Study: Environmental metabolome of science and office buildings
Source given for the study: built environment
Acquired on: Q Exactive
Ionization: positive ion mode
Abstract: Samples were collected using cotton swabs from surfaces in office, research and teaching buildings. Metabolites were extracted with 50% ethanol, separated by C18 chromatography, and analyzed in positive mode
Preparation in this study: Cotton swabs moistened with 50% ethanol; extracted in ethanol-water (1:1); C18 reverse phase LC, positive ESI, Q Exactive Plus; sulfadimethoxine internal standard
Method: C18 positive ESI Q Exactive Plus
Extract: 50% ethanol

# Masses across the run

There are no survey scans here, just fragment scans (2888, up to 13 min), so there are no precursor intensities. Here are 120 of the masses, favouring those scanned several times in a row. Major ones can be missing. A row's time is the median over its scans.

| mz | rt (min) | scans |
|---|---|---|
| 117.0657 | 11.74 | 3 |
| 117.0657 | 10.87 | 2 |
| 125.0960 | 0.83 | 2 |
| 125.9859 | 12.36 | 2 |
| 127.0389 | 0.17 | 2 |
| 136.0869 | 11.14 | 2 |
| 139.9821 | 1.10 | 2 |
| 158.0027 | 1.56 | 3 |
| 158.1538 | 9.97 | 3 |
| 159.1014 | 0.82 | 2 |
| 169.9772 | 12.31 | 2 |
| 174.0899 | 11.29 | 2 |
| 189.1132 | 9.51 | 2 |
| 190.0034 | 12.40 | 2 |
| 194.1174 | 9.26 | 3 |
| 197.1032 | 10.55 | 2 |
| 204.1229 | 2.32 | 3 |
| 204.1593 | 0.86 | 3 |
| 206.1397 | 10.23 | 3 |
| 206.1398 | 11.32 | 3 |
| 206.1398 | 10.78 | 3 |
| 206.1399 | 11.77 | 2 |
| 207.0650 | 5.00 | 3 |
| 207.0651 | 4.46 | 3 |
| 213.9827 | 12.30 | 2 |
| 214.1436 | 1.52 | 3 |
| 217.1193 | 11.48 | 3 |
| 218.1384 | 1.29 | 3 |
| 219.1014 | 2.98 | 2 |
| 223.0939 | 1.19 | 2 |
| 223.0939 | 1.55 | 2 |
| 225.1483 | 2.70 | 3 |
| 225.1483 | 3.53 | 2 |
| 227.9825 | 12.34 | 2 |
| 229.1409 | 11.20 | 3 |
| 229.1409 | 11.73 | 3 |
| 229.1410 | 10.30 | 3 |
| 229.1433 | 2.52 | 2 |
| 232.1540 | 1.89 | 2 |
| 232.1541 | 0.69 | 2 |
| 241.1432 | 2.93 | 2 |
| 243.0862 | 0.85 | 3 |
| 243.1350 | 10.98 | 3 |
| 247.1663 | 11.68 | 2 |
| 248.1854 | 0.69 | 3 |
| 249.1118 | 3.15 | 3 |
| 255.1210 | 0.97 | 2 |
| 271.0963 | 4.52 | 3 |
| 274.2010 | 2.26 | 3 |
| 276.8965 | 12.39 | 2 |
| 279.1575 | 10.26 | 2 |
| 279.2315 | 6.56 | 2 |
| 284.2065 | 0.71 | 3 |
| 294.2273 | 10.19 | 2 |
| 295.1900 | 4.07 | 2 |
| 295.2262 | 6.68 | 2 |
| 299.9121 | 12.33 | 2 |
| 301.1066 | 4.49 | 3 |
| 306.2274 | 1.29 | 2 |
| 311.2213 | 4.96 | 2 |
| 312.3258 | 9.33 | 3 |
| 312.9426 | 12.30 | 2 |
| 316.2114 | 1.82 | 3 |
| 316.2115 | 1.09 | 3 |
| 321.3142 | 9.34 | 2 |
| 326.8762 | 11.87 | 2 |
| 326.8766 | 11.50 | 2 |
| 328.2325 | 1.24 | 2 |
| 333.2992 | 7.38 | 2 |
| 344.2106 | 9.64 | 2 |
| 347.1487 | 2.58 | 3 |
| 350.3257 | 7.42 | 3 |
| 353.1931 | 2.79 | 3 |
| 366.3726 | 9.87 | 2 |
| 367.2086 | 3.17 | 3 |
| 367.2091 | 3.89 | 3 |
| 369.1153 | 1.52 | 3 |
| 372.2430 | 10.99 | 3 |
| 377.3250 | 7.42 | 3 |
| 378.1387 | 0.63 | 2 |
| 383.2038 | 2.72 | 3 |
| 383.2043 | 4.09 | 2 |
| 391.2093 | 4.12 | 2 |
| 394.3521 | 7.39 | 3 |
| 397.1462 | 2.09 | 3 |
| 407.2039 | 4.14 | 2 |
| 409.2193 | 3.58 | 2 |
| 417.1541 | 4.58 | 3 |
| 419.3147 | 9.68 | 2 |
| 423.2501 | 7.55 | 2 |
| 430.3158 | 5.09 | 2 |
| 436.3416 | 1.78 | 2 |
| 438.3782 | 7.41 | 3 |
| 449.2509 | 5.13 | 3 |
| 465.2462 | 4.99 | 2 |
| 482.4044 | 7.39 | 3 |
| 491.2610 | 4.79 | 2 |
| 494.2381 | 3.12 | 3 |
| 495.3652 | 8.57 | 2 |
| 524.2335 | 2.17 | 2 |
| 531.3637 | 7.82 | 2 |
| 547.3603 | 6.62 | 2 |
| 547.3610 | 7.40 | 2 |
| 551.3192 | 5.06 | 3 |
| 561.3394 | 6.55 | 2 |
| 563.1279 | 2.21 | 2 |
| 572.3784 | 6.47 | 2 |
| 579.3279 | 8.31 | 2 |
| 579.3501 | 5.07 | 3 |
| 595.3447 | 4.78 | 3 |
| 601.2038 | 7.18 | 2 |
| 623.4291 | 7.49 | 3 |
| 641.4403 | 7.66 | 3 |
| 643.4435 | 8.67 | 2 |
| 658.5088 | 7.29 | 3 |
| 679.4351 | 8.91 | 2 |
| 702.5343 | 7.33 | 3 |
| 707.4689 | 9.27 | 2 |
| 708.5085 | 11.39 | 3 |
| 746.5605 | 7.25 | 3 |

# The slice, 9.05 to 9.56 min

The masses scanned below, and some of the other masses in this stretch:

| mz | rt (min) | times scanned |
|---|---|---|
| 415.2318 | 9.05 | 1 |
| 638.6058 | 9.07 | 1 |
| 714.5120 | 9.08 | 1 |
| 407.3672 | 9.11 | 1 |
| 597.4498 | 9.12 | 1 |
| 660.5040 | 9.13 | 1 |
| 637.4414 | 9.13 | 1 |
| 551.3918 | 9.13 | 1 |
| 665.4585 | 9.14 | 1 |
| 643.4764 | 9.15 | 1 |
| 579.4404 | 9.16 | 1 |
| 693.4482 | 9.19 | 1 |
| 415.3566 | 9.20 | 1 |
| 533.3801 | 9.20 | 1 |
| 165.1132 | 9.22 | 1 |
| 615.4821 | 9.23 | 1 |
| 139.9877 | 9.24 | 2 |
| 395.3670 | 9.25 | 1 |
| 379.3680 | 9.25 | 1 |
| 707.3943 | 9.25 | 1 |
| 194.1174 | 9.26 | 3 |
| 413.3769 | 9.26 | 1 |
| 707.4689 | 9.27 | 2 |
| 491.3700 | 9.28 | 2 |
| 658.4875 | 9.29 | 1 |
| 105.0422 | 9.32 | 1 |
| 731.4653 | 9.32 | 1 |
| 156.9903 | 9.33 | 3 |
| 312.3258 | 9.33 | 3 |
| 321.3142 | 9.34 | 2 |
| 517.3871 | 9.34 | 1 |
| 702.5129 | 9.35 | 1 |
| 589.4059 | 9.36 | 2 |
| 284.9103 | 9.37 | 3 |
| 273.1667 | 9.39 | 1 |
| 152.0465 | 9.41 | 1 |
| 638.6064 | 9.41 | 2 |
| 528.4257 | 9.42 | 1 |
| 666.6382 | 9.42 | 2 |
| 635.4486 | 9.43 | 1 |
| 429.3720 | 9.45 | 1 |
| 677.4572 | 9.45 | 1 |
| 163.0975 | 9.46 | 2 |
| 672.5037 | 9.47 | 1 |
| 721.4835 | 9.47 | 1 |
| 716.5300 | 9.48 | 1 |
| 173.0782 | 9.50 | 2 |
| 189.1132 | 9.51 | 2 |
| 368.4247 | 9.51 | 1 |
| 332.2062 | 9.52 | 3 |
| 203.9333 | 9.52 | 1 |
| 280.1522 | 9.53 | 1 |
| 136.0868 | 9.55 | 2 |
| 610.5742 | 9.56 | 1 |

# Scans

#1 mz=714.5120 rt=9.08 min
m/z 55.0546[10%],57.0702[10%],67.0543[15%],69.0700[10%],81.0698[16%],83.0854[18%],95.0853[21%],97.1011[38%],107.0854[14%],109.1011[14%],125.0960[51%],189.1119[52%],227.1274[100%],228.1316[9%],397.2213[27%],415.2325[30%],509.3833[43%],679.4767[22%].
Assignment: Best ion formula, uncertain: C39H72NO10+.
Peak formulas, by exact mass:
- 55.0546 C4H7+
- 57.0702 C4H9+
- 67.0543 C5H7+
- 69.0700 C5H9+
- 81.0698 C6H9+
- 83.0854 C6H11+
- 95.0853 C7H11+
- 97.1011 C7H13+
- 107.0854 C8H11+
- 109.1011 C8H13+
- 189.1119 C9H17O4+
- 227.1274 C12H19O4+
- 397.2213 C21H33O7+
- 415.2325 C21H35O8+
- 509.3833 C30H53O6+
- 679.4767 C39H67O9+ (loss of H2O + NH3)

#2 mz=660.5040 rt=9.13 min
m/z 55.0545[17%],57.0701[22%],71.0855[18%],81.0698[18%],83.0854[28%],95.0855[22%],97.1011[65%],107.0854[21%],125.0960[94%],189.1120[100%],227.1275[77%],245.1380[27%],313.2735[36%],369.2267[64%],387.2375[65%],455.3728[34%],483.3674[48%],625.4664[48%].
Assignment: Best ion formula, uncertain: C36H70NO9+.
Peak formulas, by exact mass:
- 55.0545 C4H7+
- 57.0701 C4H9+
- 71.0855 C5H11+
- 81.0698 C6H9+
- 83.0854 C6H11+
- 95.0855 C7H11+
- 97.1011 C7H13+
- 107.0854 C8H11+
- 189.1120 C9H17O4+
- 227.1275 C12H19O4+
- 245.1380 C12H21O5+
- 313.2735 C19H37O3+
- 387.2375 C20H35O7+
- 455.3728 C27H51O5+
- 483.3674 C28H51O6+
- 625.4664 C36H65O8+ (loss of H2O + NH3)

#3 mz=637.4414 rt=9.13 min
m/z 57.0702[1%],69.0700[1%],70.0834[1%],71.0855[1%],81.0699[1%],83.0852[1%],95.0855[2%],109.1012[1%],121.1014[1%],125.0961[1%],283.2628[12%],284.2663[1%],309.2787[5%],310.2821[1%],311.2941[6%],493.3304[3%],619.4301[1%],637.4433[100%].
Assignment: Best ion formula, uncertain: C38H62NaO6+.
Peak formulas, by exact mass:
- 57.0702 C4H9+
- 69.0700 C5H9+
- 71.0855 C5H11+
- 81.0699 C6H9+
- 83.0852 C6H11+
- 95.0855 C7H11+
- 109.1012 C8H13+
- 121.1014 C9H13+
- 283.2628 C18H35O2+
- 309.2787 C20H37O2+
- 311.2941 C20H39O2+
- 637.4433 C38H62NaO6+ precursor

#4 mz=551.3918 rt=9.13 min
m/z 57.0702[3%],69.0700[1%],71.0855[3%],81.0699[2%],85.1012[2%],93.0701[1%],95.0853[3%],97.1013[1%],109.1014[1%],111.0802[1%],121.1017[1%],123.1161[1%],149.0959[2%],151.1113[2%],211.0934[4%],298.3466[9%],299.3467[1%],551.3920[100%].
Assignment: Composition C30H56NaO7+; not identified further. Class: Glycerolipids.
Peak formulas, by exact mass:
- 57.0702 C4H9+
- 69.0700 C5H9+
- 71.0855 C5H11+
- 81.0699 C6H9+
- 85.1012 C6H13+
- 93.0701 C7H9+
- 95.0853 C7H11+
- 97.1013 C7H13+
- 109.1014 C8H13+
- 111.0802 C7H11O+
- 121.1017 C9H13+
- 123.1161 C9H15+
- 149.0959 C10H13O+
- 151.1113 C10H15O+
- 211.0934 C9H16NaO4+
- 551.3920 C30H56NaO7+ precursor

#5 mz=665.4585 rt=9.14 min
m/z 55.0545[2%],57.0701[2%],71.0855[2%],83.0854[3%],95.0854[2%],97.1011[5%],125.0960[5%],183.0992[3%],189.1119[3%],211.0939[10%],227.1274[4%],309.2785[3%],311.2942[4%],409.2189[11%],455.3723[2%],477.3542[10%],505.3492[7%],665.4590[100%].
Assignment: Best ion formula, uncertain: C36H66NaO9+.
Peak formulas, by exact mass:
- 55.0545 C4H7+
- 57.0701 C4H9+
- 71.0855 C5H11+
- 83.0854 C6H11+
- 95.0854 C7H11+
- 97.1011 C7H13+
- 183.0992 C8H16NaO3+
- 189.1119 C9H17O4+
- 211.0939 C9H16NaO4+
- 227.1274 C12H19O4+
- 309.2785 C20H37O2+
- 311.2942 C20H39O2+
- 409.2189 C20H34NaO7+
- 455.3723 C27H51O5+
- 477.3542 C27H50NaO5+
- 505.3492 C28H50NaO6+
- 665.4590 C36H66NaO9+ precursor

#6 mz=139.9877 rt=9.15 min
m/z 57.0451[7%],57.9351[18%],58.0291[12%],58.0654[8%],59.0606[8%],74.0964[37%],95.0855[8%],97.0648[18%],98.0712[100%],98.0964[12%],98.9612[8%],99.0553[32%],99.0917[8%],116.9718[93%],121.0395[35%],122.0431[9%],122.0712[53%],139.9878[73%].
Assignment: Likely inorganic or metal-containing ion. A better scan would help confirm this.

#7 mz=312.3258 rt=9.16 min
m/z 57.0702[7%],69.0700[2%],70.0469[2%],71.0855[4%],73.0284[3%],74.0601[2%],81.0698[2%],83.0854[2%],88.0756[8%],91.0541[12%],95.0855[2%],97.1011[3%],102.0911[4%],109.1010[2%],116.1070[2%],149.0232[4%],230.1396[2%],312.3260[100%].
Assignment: Composition C20H42NO+; not identified further.
Peak formulas, by exact mass:
- 57.0702 C4H9+
- 69.0700 C5H9+
- 71.0855 C5H11+
- 74.0601 C3H8NO+
- 81.0698 C6H9+
- 83.0854 C6H11+
- 88.0756 C4H10NO+
- 95.0855 C7H11+
- 97.1011 C7H13+
- 102.0911 C5H12NO+
- 109.1010 C8H13+
- 116.1070 C6H14NO+
- 312.3260 C20H42NO+ precursor

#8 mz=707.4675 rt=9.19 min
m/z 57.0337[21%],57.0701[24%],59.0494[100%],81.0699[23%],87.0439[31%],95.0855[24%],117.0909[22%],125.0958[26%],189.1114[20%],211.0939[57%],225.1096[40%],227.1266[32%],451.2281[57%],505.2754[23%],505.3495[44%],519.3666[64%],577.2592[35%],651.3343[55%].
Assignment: Best ion formula, uncertain: C38H68NaO10+.
Peak formulas, by exact mass:
- 57.0337 C3H5O+
- 57.0701 C4H9+
- 59.0494 C3H7O+
- 81.0699 C6H9+
- 87.0439 C4H7O2+
- 95.0855 C7H11+
- 117.0909 C6H13O2+
- 189.1114 C9H17O4+
- 211.0939 C9H16NaO4+
- 225.1096 C10H18NaO4+
- 227.1266 C12H19O4+
- 505.2754 C26H42NaO8+
- 505.3495 C28H50NaO6+

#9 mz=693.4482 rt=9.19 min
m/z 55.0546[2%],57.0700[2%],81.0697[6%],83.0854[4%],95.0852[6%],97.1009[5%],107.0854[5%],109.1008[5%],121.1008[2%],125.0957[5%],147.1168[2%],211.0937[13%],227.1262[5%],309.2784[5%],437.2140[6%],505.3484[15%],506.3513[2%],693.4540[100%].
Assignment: Fragments with one fitting formula: 147.1168 C11H15+, 121.1008 C9H13+, 109.1008 C8H13+, 107.0854 C8H11+, 97.1009 C7H13+, 95.0852 C7H11+, 83.0854 C6H11+, 81.0697 C6H9+, 57.0700 C4H9+, 55.0546 C4H7+.

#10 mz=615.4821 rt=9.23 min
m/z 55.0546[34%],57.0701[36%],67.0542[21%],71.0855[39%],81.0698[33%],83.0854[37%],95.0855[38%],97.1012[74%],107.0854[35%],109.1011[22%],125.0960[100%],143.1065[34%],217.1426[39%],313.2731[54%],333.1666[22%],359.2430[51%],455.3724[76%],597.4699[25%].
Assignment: Best ion formula, uncertain: C35H67O8+.
Peak formulas, by exact mass:
- 55.0546 C4H7+
- 57.0701 C4H9+
- 67.0542 C5H7+
- 71.0855 C5H11+
- 81.0698 C6H9+
- 83.0854 C6H11+
- 95.0855 C7H11+
- 97.1012 C7H13+
- 107.0854 C8H11+
- 109.1011 C8H13+
- 143.1065 C8H15O2+
- 217.1426 C11H21O4+
- 313.2731 C19H37O3+
- 359.2430 C19H35O6+
- 455.3724 C27H51O5+

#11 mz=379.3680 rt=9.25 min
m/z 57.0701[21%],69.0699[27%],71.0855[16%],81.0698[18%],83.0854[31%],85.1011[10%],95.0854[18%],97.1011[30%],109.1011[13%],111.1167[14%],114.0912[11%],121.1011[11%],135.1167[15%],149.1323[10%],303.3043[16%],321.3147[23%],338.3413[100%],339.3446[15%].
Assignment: Best ion formula, uncertain: C24H47N2O+. Another ion of the same compound would help confirm this.
Peak formulas, by exact mass:
- 57.0701 C4H9+
- 69.0699 C5H9+
- 71.0855 C5H11+
- 81.0698 C6H9+
- 83.0854 C6H11+
- 85.1011 C6H13+
- 95.0854 C7H11+
- 97.1011 C7H13+
- 109.1011 C8H13+
- 111.1167 C8H15+
- 114.0912 C6H12NO+
- 121.1011 C9H13+
- 135.1167 C10H15+
- 149.1323 C11H17+
- 303.3043 C22H39+ (loss of C2H8N2O)
- 321.3147 C22H41O+ (loss of C2H6N2)
- 338.3413 C22H44NO+ (loss of C2H3N)

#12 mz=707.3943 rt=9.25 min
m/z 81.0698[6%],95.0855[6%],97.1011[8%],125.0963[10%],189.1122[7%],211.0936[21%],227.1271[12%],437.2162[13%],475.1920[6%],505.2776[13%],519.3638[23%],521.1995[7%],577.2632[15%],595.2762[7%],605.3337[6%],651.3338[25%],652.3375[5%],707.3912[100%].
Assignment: Fragments with one fitting formula: 97.1011 C7H13+, 95.0855 C7H11+, 81.0698 C6H9+.

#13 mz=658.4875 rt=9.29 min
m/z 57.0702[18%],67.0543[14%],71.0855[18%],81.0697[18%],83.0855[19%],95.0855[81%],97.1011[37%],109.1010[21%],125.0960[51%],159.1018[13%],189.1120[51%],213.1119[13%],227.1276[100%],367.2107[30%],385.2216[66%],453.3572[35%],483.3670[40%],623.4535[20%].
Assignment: Best ion formula, uncertain: C36H68NO9+.
Peak formulas, by exact mass:
- 57.0702 C4H9+
- 67.0543 C5H7+
- 71.0855 C5H11+
- 81.0697 C6H9+
- 83.0855 C6H11+
- 95.0855 C7H11+
- 97.1011 C7H13+
- 109.1010 C8H13+
- 159.1018 C8H15O3+
- 189.1120 C9H17O4+
- 213.1119 C11H17O4+
- 227.1276 C12H19O4+
- 385.2216 C20H33O7+
- 453.3572 C27H49O5+
- 483.3670 C28H51O6+

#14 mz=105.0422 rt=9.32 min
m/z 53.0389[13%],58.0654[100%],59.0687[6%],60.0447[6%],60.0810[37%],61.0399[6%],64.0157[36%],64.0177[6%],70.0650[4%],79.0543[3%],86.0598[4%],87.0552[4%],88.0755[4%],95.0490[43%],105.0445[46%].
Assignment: Fragments with one fitting formula: 60.0447 C2H6NO+, 53.0389 C4H5+.

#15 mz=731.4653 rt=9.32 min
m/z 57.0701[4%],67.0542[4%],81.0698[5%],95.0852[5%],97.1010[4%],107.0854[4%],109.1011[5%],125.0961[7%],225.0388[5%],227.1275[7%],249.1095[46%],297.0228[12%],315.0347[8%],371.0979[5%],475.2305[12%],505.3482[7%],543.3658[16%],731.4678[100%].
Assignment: Fragments with one fitting formula: 109.1011 C8H13+, 107.0854 C8H11+, 97.1010 C7H13+, 95.0852 C7H11+, 81.0698 C6H9+, 67.0542 C5H7+, 57.0701 C4H9+.

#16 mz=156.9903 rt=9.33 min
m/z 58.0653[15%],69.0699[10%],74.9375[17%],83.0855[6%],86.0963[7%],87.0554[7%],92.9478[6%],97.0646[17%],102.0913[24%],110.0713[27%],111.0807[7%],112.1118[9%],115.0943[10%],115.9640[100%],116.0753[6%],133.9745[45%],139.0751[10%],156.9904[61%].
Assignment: Likely inorganic or metal-containing ion. A better scan would help confirm this.

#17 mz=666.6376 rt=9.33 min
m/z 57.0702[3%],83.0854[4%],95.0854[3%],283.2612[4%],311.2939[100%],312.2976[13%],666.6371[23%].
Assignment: Best ion formula, uncertain: C42H84NO4+.
Peak formulas, by exact mass:
- 311.2939 C20H39O2+
- 666.6371 C42H84NO4+ precursor

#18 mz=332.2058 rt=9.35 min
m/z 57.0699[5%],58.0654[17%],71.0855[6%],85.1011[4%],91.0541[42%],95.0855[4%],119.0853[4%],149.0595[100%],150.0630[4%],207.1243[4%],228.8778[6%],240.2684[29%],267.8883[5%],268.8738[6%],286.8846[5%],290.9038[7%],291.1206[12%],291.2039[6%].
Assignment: Fragments with one fitting formula: 91.0541 C7H7+, 71.0855 C5H11+, 58.0654 C3H8N+. Often a marker: 91.0541 (benzyl or tropylium); isomers are possible. Tentative formulas, best first: C16H30NO6+ 0.25.

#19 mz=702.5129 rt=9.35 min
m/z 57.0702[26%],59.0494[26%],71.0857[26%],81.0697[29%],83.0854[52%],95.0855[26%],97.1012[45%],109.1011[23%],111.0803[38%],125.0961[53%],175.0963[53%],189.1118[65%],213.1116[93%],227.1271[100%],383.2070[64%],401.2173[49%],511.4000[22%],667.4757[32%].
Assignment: Best ion formula, uncertain: C38H72NO10+.
Peak formulas, by exact mass:
- 57.0702 C4H9+
- 59.0494 C3H7O+
- 71.0857 C5H11+
- 81.0697 C6H9+
- 83.0854 C6H11+
- 95.0855 C7H11+
- 97.1012 C7H13+
- 109.1011 C8H13+
- 111.0803 C7H11O+
- 175.0963 C8H15O4+
- 189.1118 C9H17O4+
- 213.1116 C11H17O4+
- 227.1271 C12H19O4+
- 383.2070 C20H31O7+
- 401.2173 C20H33O8+
- 511.4000 C30H55O6+
- 667.4757 C38H67O9+ (loss of H2O + NH3)

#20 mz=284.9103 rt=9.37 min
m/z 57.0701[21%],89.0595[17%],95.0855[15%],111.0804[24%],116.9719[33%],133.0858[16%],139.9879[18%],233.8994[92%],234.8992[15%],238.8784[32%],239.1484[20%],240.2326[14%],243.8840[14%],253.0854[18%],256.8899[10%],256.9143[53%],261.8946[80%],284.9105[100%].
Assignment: Likely inorganic or metal-containing ion.

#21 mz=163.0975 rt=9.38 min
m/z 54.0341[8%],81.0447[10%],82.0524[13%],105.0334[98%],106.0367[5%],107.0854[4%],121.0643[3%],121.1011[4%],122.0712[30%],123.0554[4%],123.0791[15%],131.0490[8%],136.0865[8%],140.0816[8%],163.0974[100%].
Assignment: Composition C8H11N4+; not identified further.

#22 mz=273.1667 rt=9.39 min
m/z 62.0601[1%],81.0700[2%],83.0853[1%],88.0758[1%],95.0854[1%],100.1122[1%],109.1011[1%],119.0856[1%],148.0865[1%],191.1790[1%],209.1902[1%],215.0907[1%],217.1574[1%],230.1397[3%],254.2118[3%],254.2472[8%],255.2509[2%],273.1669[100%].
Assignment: Fragments with one fitting formula: 148.0865 C8H10N3+, 119.0856 C9H11+, 109.1011 C8H13+, 95.0854 C7H11+, 88.0758 C4H10NO+, 83.0853 C6H11+, 81.0700 C6H9+, 62.0601 C2H8NO+.

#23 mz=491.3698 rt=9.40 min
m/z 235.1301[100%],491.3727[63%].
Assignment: Likely formula C28H52O5 ([M+Na]+, ion C28H52NaO5+).
Peak formulas, by exact mass:
- 235.1301 C12H20NaO3+
- 491.3727 C28H52NaO5+ precursor

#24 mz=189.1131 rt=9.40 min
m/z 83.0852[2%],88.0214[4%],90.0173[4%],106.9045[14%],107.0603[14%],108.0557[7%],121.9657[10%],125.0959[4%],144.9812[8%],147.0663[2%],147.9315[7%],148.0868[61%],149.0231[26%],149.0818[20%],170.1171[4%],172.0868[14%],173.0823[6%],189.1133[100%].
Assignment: Best ion formula, uncertain: C10H13N4+.
Peak formulas, by exact mass:
- 107.0603 C6H7N2+ (loss of C4H6N2)
- 108.0557 C5H6N3+ (loss of C5H7N)
- 148.0868 C8H10N3+ (loss of C2H3N)
- 149.0818 C7H9N4+ (loss of C3H4)
- 172.0868 C10H10N3+ (loss of NH3)
- 173.0823 C9H9N4+ (loss of CH4)
- 189.1133 C10H13N4+ precursor

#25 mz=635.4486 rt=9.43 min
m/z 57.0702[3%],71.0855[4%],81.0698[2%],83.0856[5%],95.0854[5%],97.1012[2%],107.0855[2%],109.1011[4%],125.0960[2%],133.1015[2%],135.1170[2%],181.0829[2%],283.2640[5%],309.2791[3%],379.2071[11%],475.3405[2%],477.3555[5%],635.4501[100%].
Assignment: Likely formula C35H64O8 ([M+Na]+, ion C35H64NaO8+).
Peak formulas, by exact mass:
- 57.0702 C4H9+
- 71.0855 C5H11+
- 81.0698 C6H9+
- 83.0856 C6H11+
- 95.0854 C7H11+
- 97.1012 C7H13+
- 107.0855 C8H11+
- 109.1011 C8H13+
- 133.1015 C10H13+
- 135.1170 C10H15+
- 181.0829 C8H14NaO3+
- 309.2791 C20H37O2+
- 635.4501 C35H64NaO8+ precursor

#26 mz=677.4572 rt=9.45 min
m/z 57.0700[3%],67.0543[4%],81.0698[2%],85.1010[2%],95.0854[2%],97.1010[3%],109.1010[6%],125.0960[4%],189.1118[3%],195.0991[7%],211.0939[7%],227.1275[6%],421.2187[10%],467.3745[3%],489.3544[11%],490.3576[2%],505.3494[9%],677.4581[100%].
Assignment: Best ion formula, uncertain: C37H66NaO9+.
Peak formulas, by exact mass:
- 57.0700 C4H9+
- 67.0543 C5H7+
- 81.0698 C6H9+
- 85.1010 C6H13+
- 95.0854 C7H11+
- 97.1010 C7H13+
- 109.1010 C8H13+
- 189.1118 C9H17O4+
- 195.0991 C9H16NaO3+
- 211.0939 C9H16NaO4+
- 227.1275 C12H19O4+
- 421.2187 C21H34NaO7+
- 489.3544 C28H50NaO5+
- 505.3494 C28H50NaO6+
- 677.4581 C37H66NaO9+ precursor

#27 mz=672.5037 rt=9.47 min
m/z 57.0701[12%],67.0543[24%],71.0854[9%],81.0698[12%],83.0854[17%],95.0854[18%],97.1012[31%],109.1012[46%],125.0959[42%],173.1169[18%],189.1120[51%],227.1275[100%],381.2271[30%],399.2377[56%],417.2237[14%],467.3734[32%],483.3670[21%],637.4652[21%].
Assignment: Best ion formula, uncertain: C37H70NO9+.
Peak formulas, by exact mass:
- 57.0701 C4H9+
- 67.0543 C5H7+
- 71.0854 C5H11+
- 81.0698 C6H9+
- 83.0854 C6H11+
- 95.0854 C7H11+
- 97.1012 C7H13+
- 109.1012 C8H13+
- 173.1169 C9H17O3+
- 189.1120 C9H17O4+
- 227.1275 C12H19O4+
- 399.2377 C21H35O7+
- 467.3734 C28H51O5+
- 483.3670 C28H51O6+
- 637.4652 C37H65O8+ (loss of H2O + NH3)

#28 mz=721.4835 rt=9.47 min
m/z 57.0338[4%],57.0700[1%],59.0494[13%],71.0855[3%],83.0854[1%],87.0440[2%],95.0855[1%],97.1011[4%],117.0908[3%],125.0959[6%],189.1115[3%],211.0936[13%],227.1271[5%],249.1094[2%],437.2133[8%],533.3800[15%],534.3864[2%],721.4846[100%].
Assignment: Best ion formula, uncertain: C39H70NaO10+.
Peak formulas, by exact mass:
- 57.0338 C3H5O+
- 57.0700 C4H9+
- 59.0494 C3H7O+
- 71.0855 C5H11+
- 83.0854 C6H11+
- 87.0440 C4H7O2+
- 95.0855 C7H11+
- 97.1011 C7H13+
- 117.0908 C6H13O2+
- 189.1115 C9H17O4+
- 211.0936 C9H16NaO4+
- 227.1271 C12H19O4+
- 249.1094 C12H18NaO4+
- 437.2133 C21H34NaO8+
- 533.3800 C30H54NaO6+
- 721.4846 C39H70NaO10+ precursor

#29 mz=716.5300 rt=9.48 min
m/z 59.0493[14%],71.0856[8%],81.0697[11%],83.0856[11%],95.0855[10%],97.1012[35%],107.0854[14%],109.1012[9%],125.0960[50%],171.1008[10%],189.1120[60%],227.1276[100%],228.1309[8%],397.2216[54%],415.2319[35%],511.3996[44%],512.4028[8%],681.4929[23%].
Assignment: Best ion formula, uncertain: C39H74NO10+.
Peak formulas, by exact mass:
- 59.0493 C3H7O+
- 71.0856 C5H11+
- 81.0697 C6H9+
- 83.0856 C6H11+
- 95.0855 C7H11+
- 97.1012 C7H13+
- 107.0854 C8H11+
- 109.1012 C8H13+
- 171.1008 C9H15O3+
- 189.1120 C9H17O4+
- 227.1276 C12H19O4+
- 415.2319 C21H35O8+
- 511.3996 C30H55O6+
- 681.4929 C39H69O9+ (loss of H2O + NH3)

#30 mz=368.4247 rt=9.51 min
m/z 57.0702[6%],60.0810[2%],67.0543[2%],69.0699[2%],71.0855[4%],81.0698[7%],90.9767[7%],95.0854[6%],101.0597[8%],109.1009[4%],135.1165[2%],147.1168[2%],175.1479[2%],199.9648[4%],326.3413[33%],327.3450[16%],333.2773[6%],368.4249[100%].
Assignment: Best ion formula, uncertain: C25H54N+. This spectrum alone may not be enough to confirm it.

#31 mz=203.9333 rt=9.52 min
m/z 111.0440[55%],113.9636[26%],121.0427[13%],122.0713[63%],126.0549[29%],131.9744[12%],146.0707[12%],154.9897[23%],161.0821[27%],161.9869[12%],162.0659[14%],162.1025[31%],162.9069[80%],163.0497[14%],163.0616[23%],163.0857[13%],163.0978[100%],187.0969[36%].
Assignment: No annotation.

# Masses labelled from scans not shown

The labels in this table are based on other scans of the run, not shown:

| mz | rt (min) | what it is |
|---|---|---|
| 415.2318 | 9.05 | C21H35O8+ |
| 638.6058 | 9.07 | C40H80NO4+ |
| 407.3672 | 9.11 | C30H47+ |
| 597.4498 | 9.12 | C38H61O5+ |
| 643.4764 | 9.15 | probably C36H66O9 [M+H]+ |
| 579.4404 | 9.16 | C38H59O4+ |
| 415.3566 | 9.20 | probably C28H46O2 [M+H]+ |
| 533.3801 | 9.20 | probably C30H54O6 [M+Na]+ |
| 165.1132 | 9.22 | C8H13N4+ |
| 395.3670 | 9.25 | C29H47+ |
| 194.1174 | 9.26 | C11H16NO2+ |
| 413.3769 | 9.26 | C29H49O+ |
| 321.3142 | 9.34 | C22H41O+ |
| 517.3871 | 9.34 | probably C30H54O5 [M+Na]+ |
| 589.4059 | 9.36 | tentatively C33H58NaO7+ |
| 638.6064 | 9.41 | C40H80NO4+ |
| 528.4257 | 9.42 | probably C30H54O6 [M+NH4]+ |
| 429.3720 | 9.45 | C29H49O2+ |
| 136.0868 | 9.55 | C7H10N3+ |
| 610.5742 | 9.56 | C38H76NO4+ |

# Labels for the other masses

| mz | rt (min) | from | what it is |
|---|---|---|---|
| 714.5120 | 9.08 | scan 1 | tentatively C39H72NO10+ |
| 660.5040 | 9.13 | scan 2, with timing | probably [M+NH4]+ of the molecule that gives 643.4764 (C36H66O9) |
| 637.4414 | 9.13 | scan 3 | tentatively C38H62NaO6+ |
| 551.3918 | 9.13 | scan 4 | C30H56NaO7+ |
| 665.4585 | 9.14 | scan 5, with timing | probably [M+Na]+ of the molecule that gives 643.4764 (C36H66O9) |
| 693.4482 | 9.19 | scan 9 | unknown |
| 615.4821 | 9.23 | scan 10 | tentatively C35H67O8+ |
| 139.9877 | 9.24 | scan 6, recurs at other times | probably an inorganic or metal-containing ion (perhaps background, or a peak's tail) |
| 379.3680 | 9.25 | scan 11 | tentatively C24H47N2O+ |
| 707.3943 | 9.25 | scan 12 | unknown |
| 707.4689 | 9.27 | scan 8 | tentatively C38H68NaO10+ |
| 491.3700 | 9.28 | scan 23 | probably C28H52O5 [M+Na]+ |
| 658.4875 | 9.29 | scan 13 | tentatively C36H68NO9+ |
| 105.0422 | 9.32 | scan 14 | unknown |
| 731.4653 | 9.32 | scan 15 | unknown |
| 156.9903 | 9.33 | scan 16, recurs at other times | probably an inorganic or metal-containing ion (perhaps background, or a peak's tail) |
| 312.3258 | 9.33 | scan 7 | C20H42NO+ |
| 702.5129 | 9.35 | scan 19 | tentatively C38H72NO10+ |
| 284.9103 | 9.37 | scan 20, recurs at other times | probably an inorganic or metal-containing ion (perhaps background, or a peak's tail) |
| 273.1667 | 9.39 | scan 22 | unknown |
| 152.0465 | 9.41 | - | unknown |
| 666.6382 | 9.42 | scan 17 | tentatively C42H84NO4+ |
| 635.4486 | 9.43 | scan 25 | probably C35H64O8 [M+Na]+ |
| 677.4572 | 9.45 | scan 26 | tentatively C37H66NaO9+ |
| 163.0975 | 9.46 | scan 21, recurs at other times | probably C8H11N4+ (perhaps background, or a peak's tail) |
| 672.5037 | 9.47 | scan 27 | tentatively C37H70NO9+ |
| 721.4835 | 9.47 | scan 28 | tentatively C39H70NaO10+ |
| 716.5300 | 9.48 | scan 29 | tentatively C39H74NO10+ |
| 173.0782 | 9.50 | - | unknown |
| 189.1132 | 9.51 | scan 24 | tentatively C10H13N4+ |
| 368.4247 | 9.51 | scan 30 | tentatively C25H54N+ |
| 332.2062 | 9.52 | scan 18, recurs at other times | unknown (perhaps background, or a peak's tail) |
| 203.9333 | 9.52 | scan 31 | unknown |
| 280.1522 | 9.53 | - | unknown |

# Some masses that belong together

- At 9.15 min, 3 masses probably come from one molecule, C36H66O9: 643.4764 [M+H]+, 665.4585 [M+Na]+ and 660.5040 [M+NH4]+.